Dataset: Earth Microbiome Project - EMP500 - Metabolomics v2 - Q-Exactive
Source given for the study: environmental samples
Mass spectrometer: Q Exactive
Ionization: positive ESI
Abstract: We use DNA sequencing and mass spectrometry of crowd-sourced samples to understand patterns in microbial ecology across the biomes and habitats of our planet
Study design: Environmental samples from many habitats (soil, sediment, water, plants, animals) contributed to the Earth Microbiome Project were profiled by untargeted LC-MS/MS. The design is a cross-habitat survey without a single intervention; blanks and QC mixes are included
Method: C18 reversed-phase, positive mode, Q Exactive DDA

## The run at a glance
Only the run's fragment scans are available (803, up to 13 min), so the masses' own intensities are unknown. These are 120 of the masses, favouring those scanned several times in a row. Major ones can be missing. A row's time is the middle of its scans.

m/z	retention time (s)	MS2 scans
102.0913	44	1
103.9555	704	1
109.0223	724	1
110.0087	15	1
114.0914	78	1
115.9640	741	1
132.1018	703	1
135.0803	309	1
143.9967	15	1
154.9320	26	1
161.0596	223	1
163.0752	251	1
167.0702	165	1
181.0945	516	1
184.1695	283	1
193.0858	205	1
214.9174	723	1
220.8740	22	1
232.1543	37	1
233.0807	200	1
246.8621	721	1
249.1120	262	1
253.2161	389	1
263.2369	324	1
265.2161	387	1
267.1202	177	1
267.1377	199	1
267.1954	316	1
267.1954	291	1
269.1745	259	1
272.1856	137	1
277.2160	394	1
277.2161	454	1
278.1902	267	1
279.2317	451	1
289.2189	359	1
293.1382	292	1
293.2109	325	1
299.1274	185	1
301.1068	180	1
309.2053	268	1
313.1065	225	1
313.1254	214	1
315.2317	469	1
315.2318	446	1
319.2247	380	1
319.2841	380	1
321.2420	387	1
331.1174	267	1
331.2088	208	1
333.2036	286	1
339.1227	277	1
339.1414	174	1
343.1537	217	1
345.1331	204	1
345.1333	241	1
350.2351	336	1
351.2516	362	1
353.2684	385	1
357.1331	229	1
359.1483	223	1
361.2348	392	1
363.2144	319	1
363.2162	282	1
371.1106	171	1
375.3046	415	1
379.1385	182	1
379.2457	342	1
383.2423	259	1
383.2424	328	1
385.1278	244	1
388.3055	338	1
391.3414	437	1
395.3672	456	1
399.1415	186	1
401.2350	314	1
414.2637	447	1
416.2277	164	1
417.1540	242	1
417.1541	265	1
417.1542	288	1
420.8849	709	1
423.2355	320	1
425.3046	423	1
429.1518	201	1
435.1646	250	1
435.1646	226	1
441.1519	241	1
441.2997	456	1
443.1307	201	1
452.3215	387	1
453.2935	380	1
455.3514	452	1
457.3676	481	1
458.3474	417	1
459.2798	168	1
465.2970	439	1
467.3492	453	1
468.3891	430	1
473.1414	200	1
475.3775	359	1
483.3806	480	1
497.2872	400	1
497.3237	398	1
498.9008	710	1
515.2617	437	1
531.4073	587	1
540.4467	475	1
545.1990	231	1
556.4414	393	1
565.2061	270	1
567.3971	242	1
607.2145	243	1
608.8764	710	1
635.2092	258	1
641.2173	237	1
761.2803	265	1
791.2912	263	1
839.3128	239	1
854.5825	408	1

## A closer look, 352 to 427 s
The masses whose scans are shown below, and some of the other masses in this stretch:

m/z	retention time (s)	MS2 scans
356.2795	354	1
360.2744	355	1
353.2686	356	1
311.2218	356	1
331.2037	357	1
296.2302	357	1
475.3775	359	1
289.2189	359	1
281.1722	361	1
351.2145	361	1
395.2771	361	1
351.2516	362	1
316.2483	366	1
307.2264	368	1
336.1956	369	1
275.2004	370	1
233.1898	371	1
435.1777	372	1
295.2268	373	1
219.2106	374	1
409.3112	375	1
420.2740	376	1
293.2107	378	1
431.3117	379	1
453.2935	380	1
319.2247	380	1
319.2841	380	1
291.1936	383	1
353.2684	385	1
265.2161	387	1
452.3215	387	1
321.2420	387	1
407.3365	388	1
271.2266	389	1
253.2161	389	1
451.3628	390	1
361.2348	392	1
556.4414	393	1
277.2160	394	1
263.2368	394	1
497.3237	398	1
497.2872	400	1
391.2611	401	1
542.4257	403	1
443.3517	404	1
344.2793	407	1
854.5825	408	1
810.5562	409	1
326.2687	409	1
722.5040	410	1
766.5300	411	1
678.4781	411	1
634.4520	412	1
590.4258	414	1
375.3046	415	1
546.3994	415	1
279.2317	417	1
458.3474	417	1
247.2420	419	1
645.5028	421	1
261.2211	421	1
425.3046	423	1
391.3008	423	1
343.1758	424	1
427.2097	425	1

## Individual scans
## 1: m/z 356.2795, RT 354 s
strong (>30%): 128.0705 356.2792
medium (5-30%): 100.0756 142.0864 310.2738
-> [M+H]+ of C20H37NO4; probably 1-(3-dodecoxy-3-oxopropyl)pyrrolidine-2-carboxylic acid, CCCCCCCCCCCCOC(=O)CCN1CCCC1C(=O)O or a near isomer. Confidence 0.72.
Peak formulas, by exact mass: 100.0756 C5H10NO+; 128.0705 C6H10NO2+; 142.0864 C7H12NO2+; 310.2738 C19H36NO2+ loss of CH2O2; 356.2792 precursor

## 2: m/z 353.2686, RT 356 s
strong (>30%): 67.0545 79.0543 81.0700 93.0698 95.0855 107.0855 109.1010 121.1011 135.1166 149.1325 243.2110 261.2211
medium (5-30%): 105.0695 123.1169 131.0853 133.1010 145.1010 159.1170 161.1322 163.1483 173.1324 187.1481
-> Tentatively the lipid MG 18:3 (C21H36O4, [M+H]+). Confidence 0.57.
Peak formulas, by exact mass: 67.0545 C5H7+; 79.0543 C6H7+; 81.0700 C6H9+; 93.0698 C7H9+; 95.0855 C7H11+; 105.0695 C8H9+; 107.0855 C8H11+; 109.1010 C8H13+; 121.1011 C9H13+; 123.1169 C9H15+; 131.0853 C10H11+; 133.1010 C10H13+; 135.1166 C10H15+; 145.1010 C11H13+; 149.1325 C11H17+; 159.1170 C12H15+; 161.1322 C12H17+; 163.1483 C12H19+; 173.1324 C13H17+; 187.1481 C14H19+; 243.2110 C18H27+; 261.2211 C18H29O+ loss of C3H8O3

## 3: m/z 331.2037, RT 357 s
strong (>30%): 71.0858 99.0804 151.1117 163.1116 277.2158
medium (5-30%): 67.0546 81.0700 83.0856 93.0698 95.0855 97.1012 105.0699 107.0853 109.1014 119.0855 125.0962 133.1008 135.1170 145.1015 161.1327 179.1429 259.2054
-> Fragments with one fitting formula: 163.1116 C11H15O+, 161.1327 C12H17+, 151.1117 C10H15O+, 145.1015 C11H13+, 135.1170 C10H15+, 133.1008 C10H13+, 125.0962 C8H13O+, 119.0855 C9H11+, 109.1014 C8H13+, 107.0853 C8H11+, 105.0699 C8H9+, 99.0804 C6H11O+, 97.1012 C7H13+, 95.0855 C7H11+, 93.0698 C7H9+, 83.0856 C6H11+, 81.0700 C6H9+, 71.0858 C5H11+, 67.0546 C5H7+. Tentative formulas, best first: C19H32KO2+ 0.13.

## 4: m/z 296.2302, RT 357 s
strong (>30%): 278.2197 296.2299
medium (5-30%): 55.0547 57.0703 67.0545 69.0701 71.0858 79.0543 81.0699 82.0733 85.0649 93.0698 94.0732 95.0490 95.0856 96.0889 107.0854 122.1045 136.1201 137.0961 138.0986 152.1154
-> The ion is C18H31O3+. The selected precursor is its M+1 isotope peak.

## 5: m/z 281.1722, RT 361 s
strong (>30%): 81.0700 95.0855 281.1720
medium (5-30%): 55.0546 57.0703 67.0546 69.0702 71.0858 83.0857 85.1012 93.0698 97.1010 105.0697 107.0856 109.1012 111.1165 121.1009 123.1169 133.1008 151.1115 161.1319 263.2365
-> Likely formula C14H26O4 ([M+Na]+, ion C14H26NaO4+). Confidence 0.73.
Possible structures for C14H26O4 [M+Na]+ (probability): Tetradecanedioic acid, O=C(O)CCCCCCCCCCCCC(=O)O 0.17; none of these 0.83
Peak formulas, by exact mass: 55.0546 C4H7+; 57.0703 C4H9+; 67.0546 C5H7+; 69.0702 C5H9+; 71.0858 C5H11+; 81.0700 C6H9+; 83.0857 C6H11+; 85.1012 C6H13+; 93.0698 C7H9+; 95.0855 C7H11+; 97.1010 C7H13+; 105.0697 C8H9+; 107.0856 C8H11+; 109.1012 C8H13+; 111.1165 C8H15+; 121.1009 C9H13+; 123.1169 C9H15+; 133.1008 C10H13+; 151.1115 C10H15O+; 161.1319 C12H17+; 281.1720 precursor

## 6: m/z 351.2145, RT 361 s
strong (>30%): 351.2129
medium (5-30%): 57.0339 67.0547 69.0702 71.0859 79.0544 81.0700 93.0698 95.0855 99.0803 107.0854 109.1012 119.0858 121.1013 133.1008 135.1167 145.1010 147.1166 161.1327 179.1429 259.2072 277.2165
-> Best ion formula, uncertain: C18H32NaO5+. The call may need more than this one scan. Confidence 0.51.
Peak formulas, by exact mass: 57.0339 C3H5O+; 67.0547 C5H7+; 69.0702 C5H9+; 71.0859 C5H11+; 79.0544 C6H7+; 81.0700 C6H9+; 93.0698 C7H9+; 95.0855 C7H11+; 99.0803 C6H11O+; 107.0854 C8H11+; 109.1012 C8H13+; 119.0858 C9H11+; 121.1013 C9H13+; 133.1008 C10H13+; 135.1167 C10H15+; 145.1010 C11H13+; 147.1166 C11H15+; 161.1327 C12H17+; 179.1429 C12H19O+; 277.2165 C18H29O2+; 351.2129 precursor

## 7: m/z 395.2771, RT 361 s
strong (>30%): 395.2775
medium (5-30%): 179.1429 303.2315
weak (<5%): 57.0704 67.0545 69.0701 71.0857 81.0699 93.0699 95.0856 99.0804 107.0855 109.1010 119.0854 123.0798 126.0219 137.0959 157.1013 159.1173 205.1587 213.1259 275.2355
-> Fragments with one fitting formula: 157.1013 C12H13+, 137.0959 C9H13O+, 119.0854 C9H11+, 109.1010 C8H13+, 107.0855 C8H11+, 99.0804 C6H11O+, 95.0856 C7H11+, 93.0699 C7H9+, 81.0699 C6H9+, 71.0857 C5H11+, 69.0701 C5H9+, 67.0545 C5H7+.

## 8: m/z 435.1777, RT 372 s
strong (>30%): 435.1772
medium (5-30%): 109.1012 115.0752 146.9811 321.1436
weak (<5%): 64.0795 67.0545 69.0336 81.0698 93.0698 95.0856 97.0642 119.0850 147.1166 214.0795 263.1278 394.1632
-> Fragments with one fitting formula: 147.1166 C11H15+, 115.0752 C6H11O2+, 109.1012 C8H13+, 95.0856 C7H11+, 93.0698 C7H9+, 81.0698 C6H9+, 69.0336 C4H5O+, 67.0545 C5H7+.

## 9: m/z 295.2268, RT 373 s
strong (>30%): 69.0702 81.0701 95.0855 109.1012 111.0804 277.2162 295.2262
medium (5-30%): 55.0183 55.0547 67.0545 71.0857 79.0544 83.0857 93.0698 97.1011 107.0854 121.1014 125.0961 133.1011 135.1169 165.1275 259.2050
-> The ion is C18H31O3+. Confidence 1.00.
Peak formulas, by exact mass: 55.0183 C3H3O+; 55.0547 C4H7+; 67.0545 C5H7+; 69.0702 C5H9+; 71.0857 C5H11+; 79.0544 C6H7+; 81.0701 C6H9+; 83.0857 C6H11+; 93.0698 C7H9+; 95.0855 C7H11+; 97.1011 C7H13+; 107.0854 C8H11+; 109.1012 C8H13+; 111.0804 C7H11O+; 121.1014 C9H13+; 125.0961 C8H13O+; 133.1011 C10H13+; 135.1169 C10H15+; 165.1275 C11H17O+; 259.2050 C18H27O+ loss of 2 H2O; 277.2162 C18H29O2+ loss of H2O; 295.2262 precursor

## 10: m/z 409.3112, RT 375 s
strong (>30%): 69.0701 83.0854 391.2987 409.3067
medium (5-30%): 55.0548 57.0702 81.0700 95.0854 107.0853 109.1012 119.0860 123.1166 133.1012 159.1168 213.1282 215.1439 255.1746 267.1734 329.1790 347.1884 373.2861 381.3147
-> Fragments with one fitting formula: 159.1168 C12H15+, 133.1012 C10H13+, 123.1166 C9H15+, 109.1012 C8H13+, 107.0853 C8H11+, 95.0854 C7H11+, 83.0854 C6H11+, 81.0700 C6H9+, 69.0701 C5H9+, 57.0702 C4H9+.

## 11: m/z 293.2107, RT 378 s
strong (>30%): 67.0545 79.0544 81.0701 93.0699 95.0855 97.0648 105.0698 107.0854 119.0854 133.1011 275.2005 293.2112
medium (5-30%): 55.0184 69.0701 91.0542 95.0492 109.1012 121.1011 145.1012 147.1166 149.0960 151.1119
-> Likely formula C18H28O3 ([M+H]+, ion C18H29O3+). Confidence 0.76.
Peak formulas, by exact mass: 55.0184 C3H3O+; 67.0545 C5H7+; 69.0701 C5H9+; 79.0544 C6H7+; 81.0701 C6H9+; 91.0542 C7H7+; 93.0699 C7H9+; 95.0492 C6H7O+; 95.0855 C7H11+; 97.0648 C6H9O+; 105.0698 C8H9+; 107.0854 C8H11+; 109.1012 C8H13+; 119.0854 C9H11+; 121.1011 C9H13+; 133.1011 C10H13+; 145.1012 C11H13+; 147.1166 C11H15+; 149.0960 C10H13O+; 151.1119 C10H15O+; 275.2005 C18H27O2+ loss of H2O; 293.2112 precursor

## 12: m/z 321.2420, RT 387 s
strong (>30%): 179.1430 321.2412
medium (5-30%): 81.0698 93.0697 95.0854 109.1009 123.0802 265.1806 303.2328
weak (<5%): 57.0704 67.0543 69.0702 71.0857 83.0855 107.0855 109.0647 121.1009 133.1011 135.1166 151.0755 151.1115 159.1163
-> Tentatively the lipid FA 20:4;O (C20H32O3, [M+H]+). Confidence 0.51.
Peak formulas, by exact mass: 57.0704 C4H9+; 67.0543 C5H7+; 69.0702 C5H9+; 71.0857 C5H11+; 81.0698 C6H9+; 83.0855 C6H11+; 93.0697 C7H9+; 95.0854 C7H11+; 107.0855 C8H11+; 109.0647 C7H9O+; 109.1009 C8H13+; 121.1009 C9H13+; 123.0802 C8H11O+; 133.1011 C10H13+; 135.1166 C10H15+; 151.0755 C9H11O2+; 151.1115 C10H15O+; 159.1163 C12H15+; 179.1430 C12H19O+; 265.1806 C16H25O3+ loss of C4H8; 321.2412 precursor

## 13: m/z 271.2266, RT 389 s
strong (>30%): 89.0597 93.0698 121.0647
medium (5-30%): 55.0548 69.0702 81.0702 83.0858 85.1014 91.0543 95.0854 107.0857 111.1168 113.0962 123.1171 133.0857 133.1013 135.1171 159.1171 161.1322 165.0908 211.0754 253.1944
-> Best ion formula, uncertain: C16H31O3+. Confidence 0.88.
Peak formulas, by exact mass: 55.0548 C4H7+; 69.0702 C5H9+; 81.0702 C6H9+; 83.0858 C6H11+; 85.1014 C6H13+; 91.0543 C7H7+; 93.0698 C7H9+; 95.0854 C7H11+; 107.0857 C8H11+; 111.1168 C8H15+; 113.0962 C7H13O+; 121.0647 C8H9O+; 123.1171 C9H15+; 133.1013 C10H13+; 135.1171 C10H15+

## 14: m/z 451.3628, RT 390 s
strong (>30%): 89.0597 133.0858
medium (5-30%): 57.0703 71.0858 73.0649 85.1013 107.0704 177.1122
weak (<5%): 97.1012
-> Tentatively Hexaethylene glycol monododecyl ether, CCCCCCCCCCCCOCCOCCOCCOCCOCCOCCO or a related isomer (C24H50O7, [M+H]+). Confidence 0.56. Likely class: Organooxygen compounds.
Peak formulas, by exact mass: 57.0703 C4H9+; 71.0858 C5H11+; 73.0649 C4H9O+; 85.1013 C6H13+; 97.1012 C7H13+; 107.0704 C4H11O3+

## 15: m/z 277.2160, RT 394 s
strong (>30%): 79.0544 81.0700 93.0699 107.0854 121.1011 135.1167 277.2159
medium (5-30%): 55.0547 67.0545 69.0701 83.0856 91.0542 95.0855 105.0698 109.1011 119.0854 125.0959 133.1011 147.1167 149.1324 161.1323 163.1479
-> The ion is C18H29O2+. Confidence 1.00.
Peak formulas, by exact mass: 55.0547 C4H7+; 67.0545 C5H7+; 69.0701 C5H9+; 79.0544 C6H7+; 81.0700 C6H9+; 83.0856 C6H11+; 91.0542 C7H7+; 93.0699 C7H9+; 95.0855 C7H11+; 105.0698 C8H9+; 107.0854 C8H11+; 109.1011 C8H13+; 119.0854 C9H11+; 121.1011 C9H13+; 125.0959 C8H13O+; 133.1011 C10H13+; 135.1167 C10H15+; 147.1167 C11H15+; 149.1324 C11H17+; 161.1323 C12H17+; 163.1479 C12H19+; 277.2159 precursor

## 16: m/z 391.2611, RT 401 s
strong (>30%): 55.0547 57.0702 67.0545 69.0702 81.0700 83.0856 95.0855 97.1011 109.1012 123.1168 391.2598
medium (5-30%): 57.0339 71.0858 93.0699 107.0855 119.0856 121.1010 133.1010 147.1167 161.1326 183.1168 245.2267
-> Fragments with one fitting formula: 161.1326 C12H17+, 147.1167 C11H15+, 133.1010 C10H13+, 123.1168 C9H15+, 121.1010 C9H13+, 119.0856 C9H11+, 109.1012 C8H13+, 107.0855 C8H11+, 97.1011 C7H13+, 95.0855 C7H11+, 93.0699 C7H9+, 83.0856 C6H11+, 81.0700 C6H9+, 71.0858 C5H11+, 69.0702 C5H9+, 67.0545 C5H7+, 57.0702 C4H9+, 57.0339 C3H5O+.

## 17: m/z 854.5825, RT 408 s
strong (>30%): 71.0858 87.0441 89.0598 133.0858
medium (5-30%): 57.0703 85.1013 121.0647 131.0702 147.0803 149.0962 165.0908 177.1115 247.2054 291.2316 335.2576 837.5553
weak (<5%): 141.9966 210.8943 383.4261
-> Tentatively CCCCCCCCCc1ccc(OCCOCCOCCOCCOCCOCCOCCOCCOCCOCCOCCOCCOCCOCCO)cc1 or a related isomer (C43H80O15, [M+NH4]+). Confidence 0.52.
Possible structures for C43H80O15 [M+NH4]+ (probability): CCCCCCCCCc1ccc(OCCOCCOCCOCCOCCOCCOCCOCCOCCOCCOCCOCCOCCOCCO)cc1 0.33; CCC(C)CCC(CC)c1ccc(OCCOCCOCCOCCOCCOCCOCCOCCOCCOCCOCCOCCOCCOCCO)cc1 0.06; CCCCCCC(C)(C)c1ccc(OCCOCCOCCOCCOCCOCCOCCOCCOCCOCCOCCOCCOCCOCCO)cc1 0.04; none of these 0.57
Peak formulas, by exact mass: 57.0703 C4H9+; 71.0858 C5H11+; 85.1013 C6H13+; 87.0441 C4H7O2+; 89.0598 C4H9O2+; 121.0647 C8H9O+; 131.0702 C6H11O3+; 133.0858 C6H13O3+; 147.0803 C10H11O+; 149.0962 C10H13O+; 165.0908 C10H13O2+; 177.1115 C8H17O4+; 247.2054 C17H27O+; 291.2316 C19H31O2+; 335.2576 C21H35O3+; 837.5553 C43H81O15+ loss of NH3

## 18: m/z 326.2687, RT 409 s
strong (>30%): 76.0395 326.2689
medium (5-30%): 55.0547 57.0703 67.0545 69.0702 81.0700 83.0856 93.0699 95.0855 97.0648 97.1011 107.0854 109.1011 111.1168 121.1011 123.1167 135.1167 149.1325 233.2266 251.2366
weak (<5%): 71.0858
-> Probably FA 17:1 amide of glycine, C19H35NO3, as [M+H]+. Confidence 0.76.
Peak formulas, by exact mass: 55.0547 C4H7+; 57.0703 C4H9+; 67.0545 C5H7+; 69.0702 C5H9+; 71.0858 C5H11+; 76.0395 C2H6NO2+; 81.0700 C6H9+; 83.0856 C6H11+; 93.0699 C7H9+; 95.0855 C7H11+; 97.0648 C6H9O+; 97.1011 C7H13+; 107.0854 C8H11+; 109.1011 C8H13+; 111.1168 C8H15+; 121.1011 C9H13+; 123.1167 C9H15+; 135.1167 C10H15+; 149.1325 C11H17+; 233.2266 C17H29+ loss of C2H7NO3; 251.2366 C17H31O+ loss of C2H5NO2; 326.2689 precursor

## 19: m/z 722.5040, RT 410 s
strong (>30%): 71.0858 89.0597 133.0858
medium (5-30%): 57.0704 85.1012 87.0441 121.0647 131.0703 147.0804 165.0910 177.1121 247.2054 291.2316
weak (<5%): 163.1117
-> Tentatively CCCCCCCCCc1ccc(OCCOCCOCCOCCOCCOCCOCCOCCOCCOCCOCCO)cc1 or a related isomer (C37H68O12, [M+NH4]+). Confidence 0.53.
Possible structures for C37H68O12 [M+NH4]+ (probability): CCCCCCCCCc1ccc(OCCOCCOCCOCCOCCOCCOCCOCCOCCOCCOCCO)cc1 0.37; CCCCCCC(C)(C)c1ccc(OCCOCCOCCOCCOCCOCCOCCOCCOCCOCCOCCO)cc1 0.11; CCC(C)CCC(CC)c1ccc(OCCOCCOCCOCCOCCOCCOCCOCCOCCOCCOCCO)cc1 0.06; none of these 0.46
Peak formulas, by exact mass: 57.0704 C4H9+; 71.0858 C5H11+; 85.1012 C6H13+; 87.0441 C4H7O2+; 89.0597 C4H9O2+; 121.0647 C8H9O+; 131.0703 C6H11O3+; 133.0858 C6H13O3+; 147.0804 C10H11O+; 163.1117 C11H15O+; 165.0910 C10H13O2+; 177.1121 C8H17O4+; 247.2054 C17H27O+; 291.2316 C19H31O2+

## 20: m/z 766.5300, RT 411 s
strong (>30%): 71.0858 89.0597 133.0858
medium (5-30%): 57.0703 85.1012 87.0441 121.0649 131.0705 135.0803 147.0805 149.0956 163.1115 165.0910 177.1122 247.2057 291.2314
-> Tentatively CCCCCCCCCc1ccc(OCCOCCOCCOCCOCCOCCOCCOCCOCCOCCOCCOCCO)cc1 or a related isomer (C39H72O13, [M+NH4]+). Confidence 0.52.
Possible structures for C39H72O13 [M+NH4]+ (probability): CCCCCCCCCc1ccc(OCCOCCOCCOCCOCCOCCOCCOCCOCCOCCOCCOCCO)cc1 0.33; CCCCCCC(C)(C)c1ccc(OCCOCCOCCOCCOCCOCCOCCOCCOCCOCCOCCOCCO)cc1 0.04; none of these 0.63
Peak formulas, by exact mass: 57.0703 C4H9+; 71.0858 C5H11+; 85.1012 C6H13+; 87.0441 C4H7O2+; 89.0597 C4H9O2+; 121.0649 C8H9O+; 131.0705 C6H11O3+; 133.0858 C6H13O3+; 135.0803 C9H11O+; 147.0805 C10H11O+; 149.0956 C10H13O+; 163.1115 C11H15O+; 165.0910 C10H13O2+; 177.1122 C8H17O4+; 247.2057 C17H27O+; 291.2314 C19H31O2+

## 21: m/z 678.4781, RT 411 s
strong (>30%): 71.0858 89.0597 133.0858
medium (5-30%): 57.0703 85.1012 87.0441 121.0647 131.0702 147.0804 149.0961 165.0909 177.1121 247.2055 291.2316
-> Tentatively CCCCCCCCCc1ccc(OCCOCCOCCOCCOCCOCCOCCOCCOCCOCCO)cc1 or a related isomer (C35H64O11, [M+NH4]+). Confidence 0.52.
Possible structures for C35H64O11 [M+NH4]+ (probability): CCCCCCCCCc1ccc(OCCOCCOCCOCCOCCOCCOCCOCCOCCOCCO)cc1 0.18; CCCCCCC(C)(C)c1ccc(OCCOCCOCCOCCOCCOCCOCCOCCOCCOCCO)cc1 0.14; CC(C)CC(C)CC(C)c1ccc(OCCOCCOCCOCCOCCOCCOCCOCCOCCOCCO)cc1 0.06; none of these 0.62
Peak formulas, by exact mass: 57.0703 C4H9+; 71.0858 C5H11+; 85.1012 C6H13+; 87.0441 C4H7O2+; 89.0597 C4H9O2+; 121.0647 C8H9O+; 131.0702 C6H11O3+; 133.0858 C6H13O3+; 147.0804 C10H11O+; 149.0961 C10H13O+; 165.0909 C10H13O2+; 177.1121 C8H17O4+; 247.2055 C17H27O+; 291.2316 C19H31O2+

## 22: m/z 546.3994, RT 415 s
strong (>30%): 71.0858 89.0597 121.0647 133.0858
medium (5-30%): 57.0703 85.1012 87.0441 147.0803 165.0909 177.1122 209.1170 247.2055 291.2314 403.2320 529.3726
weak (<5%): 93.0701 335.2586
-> Tentatively CCCCCCCCCc1ccc(OCCOCCOCCOCCOCCOCCOCCO)cc1 or a related isomer (C29H52O8, [M+NH4]+). Confidence 0.52.
Possible structures for C29H52O8 [M+NH4]+ (probability): CCCCCCCCCc1ccc(OCCOCCOCCOCCOCCOCCOCCO)cc1 0.22; CCCCCCC(C)(C)c1ccc(OCCOCCOCCOCCOCCOCCOCCO)cc1 0.18; none of these 0.60
Peak formulas, by exact mass: 57.0703 C4H9+; 71.0858 C5H11+; 85.1012 C6H13+; 87.0441 C4H7O2+; 93.0701 C7H9+; 121.0647 C8H9O+; 147.0803 C10H11O+; 165.0909 C10H13O2+; 209.1170 C12H17O3+; 247.2055 C17H27O+; 291.2314 C19H31O2+; 403.2320 C20H35O8+; 529.3726 C29H53O8+ loss of NH3

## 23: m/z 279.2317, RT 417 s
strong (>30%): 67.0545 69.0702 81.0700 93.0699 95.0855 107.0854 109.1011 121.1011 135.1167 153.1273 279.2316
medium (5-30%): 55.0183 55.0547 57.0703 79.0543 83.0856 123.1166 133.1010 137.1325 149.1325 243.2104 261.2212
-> The ion is C18H31O2+. Confidence 1.00.
Peak formulas, by exact mass: 55.0183 C3H3O+; 55.0547 C4H7+; 57.0703 C4H9+; 67.0545 C5H7+; 69.0702 C5H9+; 79.0543 C6H7+; 81.0700 C6H9+; 83.0856 C6H11+; 93.0699 C7H9+; 95.0855 C7H11+; 107.0854 C8H11+; 109.1011 C8H13+; 121.1011 C9H13+; 123.1166 C9H15+; 133.1010 C10H13+; 135.1167 C10H15+; 137.1325 C10H17+; 149.1325 C11H17+; 153.1273 C10H17O+; 243.2104 C18H27+ loss of 2 H2O; 261.2212 C18H29O+ loss of H2O; 279.2316 precursor

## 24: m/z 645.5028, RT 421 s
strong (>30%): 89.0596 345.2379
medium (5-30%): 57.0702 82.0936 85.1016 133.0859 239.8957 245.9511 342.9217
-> Fragments with one fitting formula: 133.0859 C6H13O3+, 89.0596 C4H9O2+, 85.1016 C6H13+, 57.0702 C4H9+. Commonly read as 89.0596 (polyethylene glycol unit), though other structures fit. Tentative formulas, best first: C35H69N2O8+ 0.12.

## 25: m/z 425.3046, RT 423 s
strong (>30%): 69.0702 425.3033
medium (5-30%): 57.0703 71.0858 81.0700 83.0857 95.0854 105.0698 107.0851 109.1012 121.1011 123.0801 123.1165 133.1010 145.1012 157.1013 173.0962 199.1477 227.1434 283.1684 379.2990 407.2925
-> The ion is C28H41O3+. Confidence 1.00. Likely class: Steroids and steroid derivatives.
Peak formulas, by exact mass: 57.0703 C4H9+; 69.0702 C5H9+; 71.0858 C5H11+; 81.0700 C6H9+; 83.0857 C6H11+; 95.0854 C7H11+; 105.0698 C8H9+; 107.0851 C8H11+; 109.1012 C8H13+; 121.1011 C9H13+; 123.0801 C8H11O+; 123.1165 C9H15+; 133.1010 C10H13+; 145.1012 C11H13+; 157.1013 C12H13+; 173.0962 C12H13O+; 199.1477 C15H19+; 227.1434 C16H19O+; 283.1684 C19H23O2+; 379.2990 C27H39O+ loss of CH2O2; 425.3033 precursor

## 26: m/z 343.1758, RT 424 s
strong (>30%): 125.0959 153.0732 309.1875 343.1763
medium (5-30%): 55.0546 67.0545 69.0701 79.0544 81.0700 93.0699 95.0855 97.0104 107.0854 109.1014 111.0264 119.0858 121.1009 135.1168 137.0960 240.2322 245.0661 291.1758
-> Neutral losses: H2S to 309.1875. Tentative formulas, best first: C18H31O2S2+ 0.73. If C18H31O2S2+: fragments: 309.1875 C18H29O2S+, 245.0661 C11H17O2S2+, 153.0732 C9H13S+, 137.0960 C9H13O+, 135.1168 C10H15+, 125.0959 C8H13O+, 121.1009 C9H13+, 119.0858 C9H11+, 111.0264 C6H7S+, 109.1014 C8H13+, 107.0854 C8H11+, 97.0104 C5H5S+, 95.0855 C7H11+, 93.0699 C7H9+, 81.0700 C6H9+, 79.0544 C6H7+, 69.0701 C5H9+, 67.0545 C5H7+, 55.0546 C4H7+.

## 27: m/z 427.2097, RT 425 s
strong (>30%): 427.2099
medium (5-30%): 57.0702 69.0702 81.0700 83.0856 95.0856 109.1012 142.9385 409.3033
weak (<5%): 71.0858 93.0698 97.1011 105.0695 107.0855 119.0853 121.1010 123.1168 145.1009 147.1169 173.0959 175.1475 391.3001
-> Fragments with one fitting formula: 147.1169 C11H15+, 145.1009 C11H13+, 123.1168 C9H15+, 121.1010 C9H13+, 119.0853 C9H11+, 109.1012 C8H13+, 107.0855 C8H11+, 105.0695 C8H9+, 97.1011 C7H13+, 95.0856 C7H11+, 93.0698 C7H9+, 83.0856 C6H11+, 81.0700 C6H9+, 71.0858 C5H11+, 69.0702 C5H9+, 57.0702 C4H9+.

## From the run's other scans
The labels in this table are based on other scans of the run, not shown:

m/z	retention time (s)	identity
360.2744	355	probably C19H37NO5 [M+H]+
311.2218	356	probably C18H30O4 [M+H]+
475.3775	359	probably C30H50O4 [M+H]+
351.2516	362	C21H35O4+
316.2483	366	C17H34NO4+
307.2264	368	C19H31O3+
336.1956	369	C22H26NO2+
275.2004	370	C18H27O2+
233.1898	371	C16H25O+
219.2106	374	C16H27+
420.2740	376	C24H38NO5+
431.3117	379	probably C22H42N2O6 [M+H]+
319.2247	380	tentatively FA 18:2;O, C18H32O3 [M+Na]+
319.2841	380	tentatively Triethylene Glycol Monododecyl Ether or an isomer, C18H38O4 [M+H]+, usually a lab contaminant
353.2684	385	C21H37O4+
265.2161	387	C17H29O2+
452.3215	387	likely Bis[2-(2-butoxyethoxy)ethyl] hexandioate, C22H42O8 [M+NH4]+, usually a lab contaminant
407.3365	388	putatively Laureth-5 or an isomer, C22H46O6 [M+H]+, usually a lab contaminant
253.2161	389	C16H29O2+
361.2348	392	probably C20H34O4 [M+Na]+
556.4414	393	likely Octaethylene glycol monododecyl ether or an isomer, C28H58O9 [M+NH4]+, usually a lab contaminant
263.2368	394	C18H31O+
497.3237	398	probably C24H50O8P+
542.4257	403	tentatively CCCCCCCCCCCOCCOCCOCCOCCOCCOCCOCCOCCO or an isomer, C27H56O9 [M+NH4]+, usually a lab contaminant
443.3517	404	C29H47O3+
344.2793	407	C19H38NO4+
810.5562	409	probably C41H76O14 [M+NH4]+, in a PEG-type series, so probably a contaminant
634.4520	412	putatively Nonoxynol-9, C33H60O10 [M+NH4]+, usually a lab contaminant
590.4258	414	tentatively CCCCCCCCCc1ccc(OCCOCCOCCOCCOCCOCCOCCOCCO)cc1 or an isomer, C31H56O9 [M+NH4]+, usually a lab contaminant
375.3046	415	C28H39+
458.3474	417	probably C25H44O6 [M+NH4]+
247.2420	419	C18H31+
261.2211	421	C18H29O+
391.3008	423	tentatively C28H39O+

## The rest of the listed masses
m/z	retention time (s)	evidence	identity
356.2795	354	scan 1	likely 1-(3-dodecoxy-3-oxopropyl)pyrrolidine-2-carboxylic acid or an isomer, C20H37NO4 [M+H]+, usually a lab contaminant
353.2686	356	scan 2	tentatively MG 18:3, C21H36O4 [M+H]+
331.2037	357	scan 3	unassigned
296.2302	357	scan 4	perhaps an isotope peak of C18H31O3+
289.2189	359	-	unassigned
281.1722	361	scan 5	probably C14H26O4 [M+Na]+
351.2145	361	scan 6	tentatively C18H32NaO5+
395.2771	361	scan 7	unassigned
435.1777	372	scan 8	unassigned
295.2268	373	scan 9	C18H31O3+
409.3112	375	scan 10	unassigned
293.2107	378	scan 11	probably C18H28O3 [M+H]+
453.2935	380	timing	probably [M+Na]+ of the molecule that gives 431.3117 (C22H42N2O6)
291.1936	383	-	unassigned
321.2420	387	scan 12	tentatively FA 20:4;O, C20H32O3 [M+H]+
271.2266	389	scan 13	tentatively C16H31O3+
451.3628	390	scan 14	tentatively Hexaethylene glycol monododecyl ether or an isomer, C24H50O7 [M+H]+, usually a lab contaminant
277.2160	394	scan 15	C18H29O2+
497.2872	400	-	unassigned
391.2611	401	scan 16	unassigned
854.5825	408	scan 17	tentatively CCCCCCCCCc1ccc(OCCOCCOCCOCCOCCOCCOCCOCCOCCOCCOCCOCCOCCOCCO)cc1 or an isomer, C43H80O15 [M+NH4]+, usually a lab contaminant
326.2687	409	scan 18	likely FA 17:1 amide of glycine, C19H35NO3 [M+H]+
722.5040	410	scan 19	tentatively CCCCCCCCCc1ccc(OCCOCCOCCOCCOCCOCCOCCOCCOCCOCCOCCO)cc1 or an isomer, C37H68O12 [M+NH4]+, usually a lab contaminant
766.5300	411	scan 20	tentatively CCCCCCCCCc1ccc(OCCOCCOCCOCCOCCOCCOCCOCCOCCOCCOCCOCCO)cc1 or an isomer, C39H72O13 [M+NH4]+, usually a lab contaminant
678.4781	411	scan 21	tentatively CCCCCCCCCc1ccc(OCCOCCOCCOCCOCCOCCOCCOCCOCCOCCO)cc1 or an isomer, C35H64O11 [M+NH4]+, usually a lab contaminant
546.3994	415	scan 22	tentatively CCCCCCCCCc1ccc(OCCOCCOCCOCCOCCOCCOCCO)cc1 or an isomer, C29H52O8 [M+NH4]+, usually a lab contaminant
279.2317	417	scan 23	C18H31O2+
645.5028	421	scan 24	unassigned
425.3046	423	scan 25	C28H41O3+
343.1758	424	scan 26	unassigned
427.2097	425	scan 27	unassigned

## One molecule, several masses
- At 379 s, 2 masses probably come from one molecule, C22H42N2O6: 431.3117 [M+H]+ and 453.2935 [M+Na]+.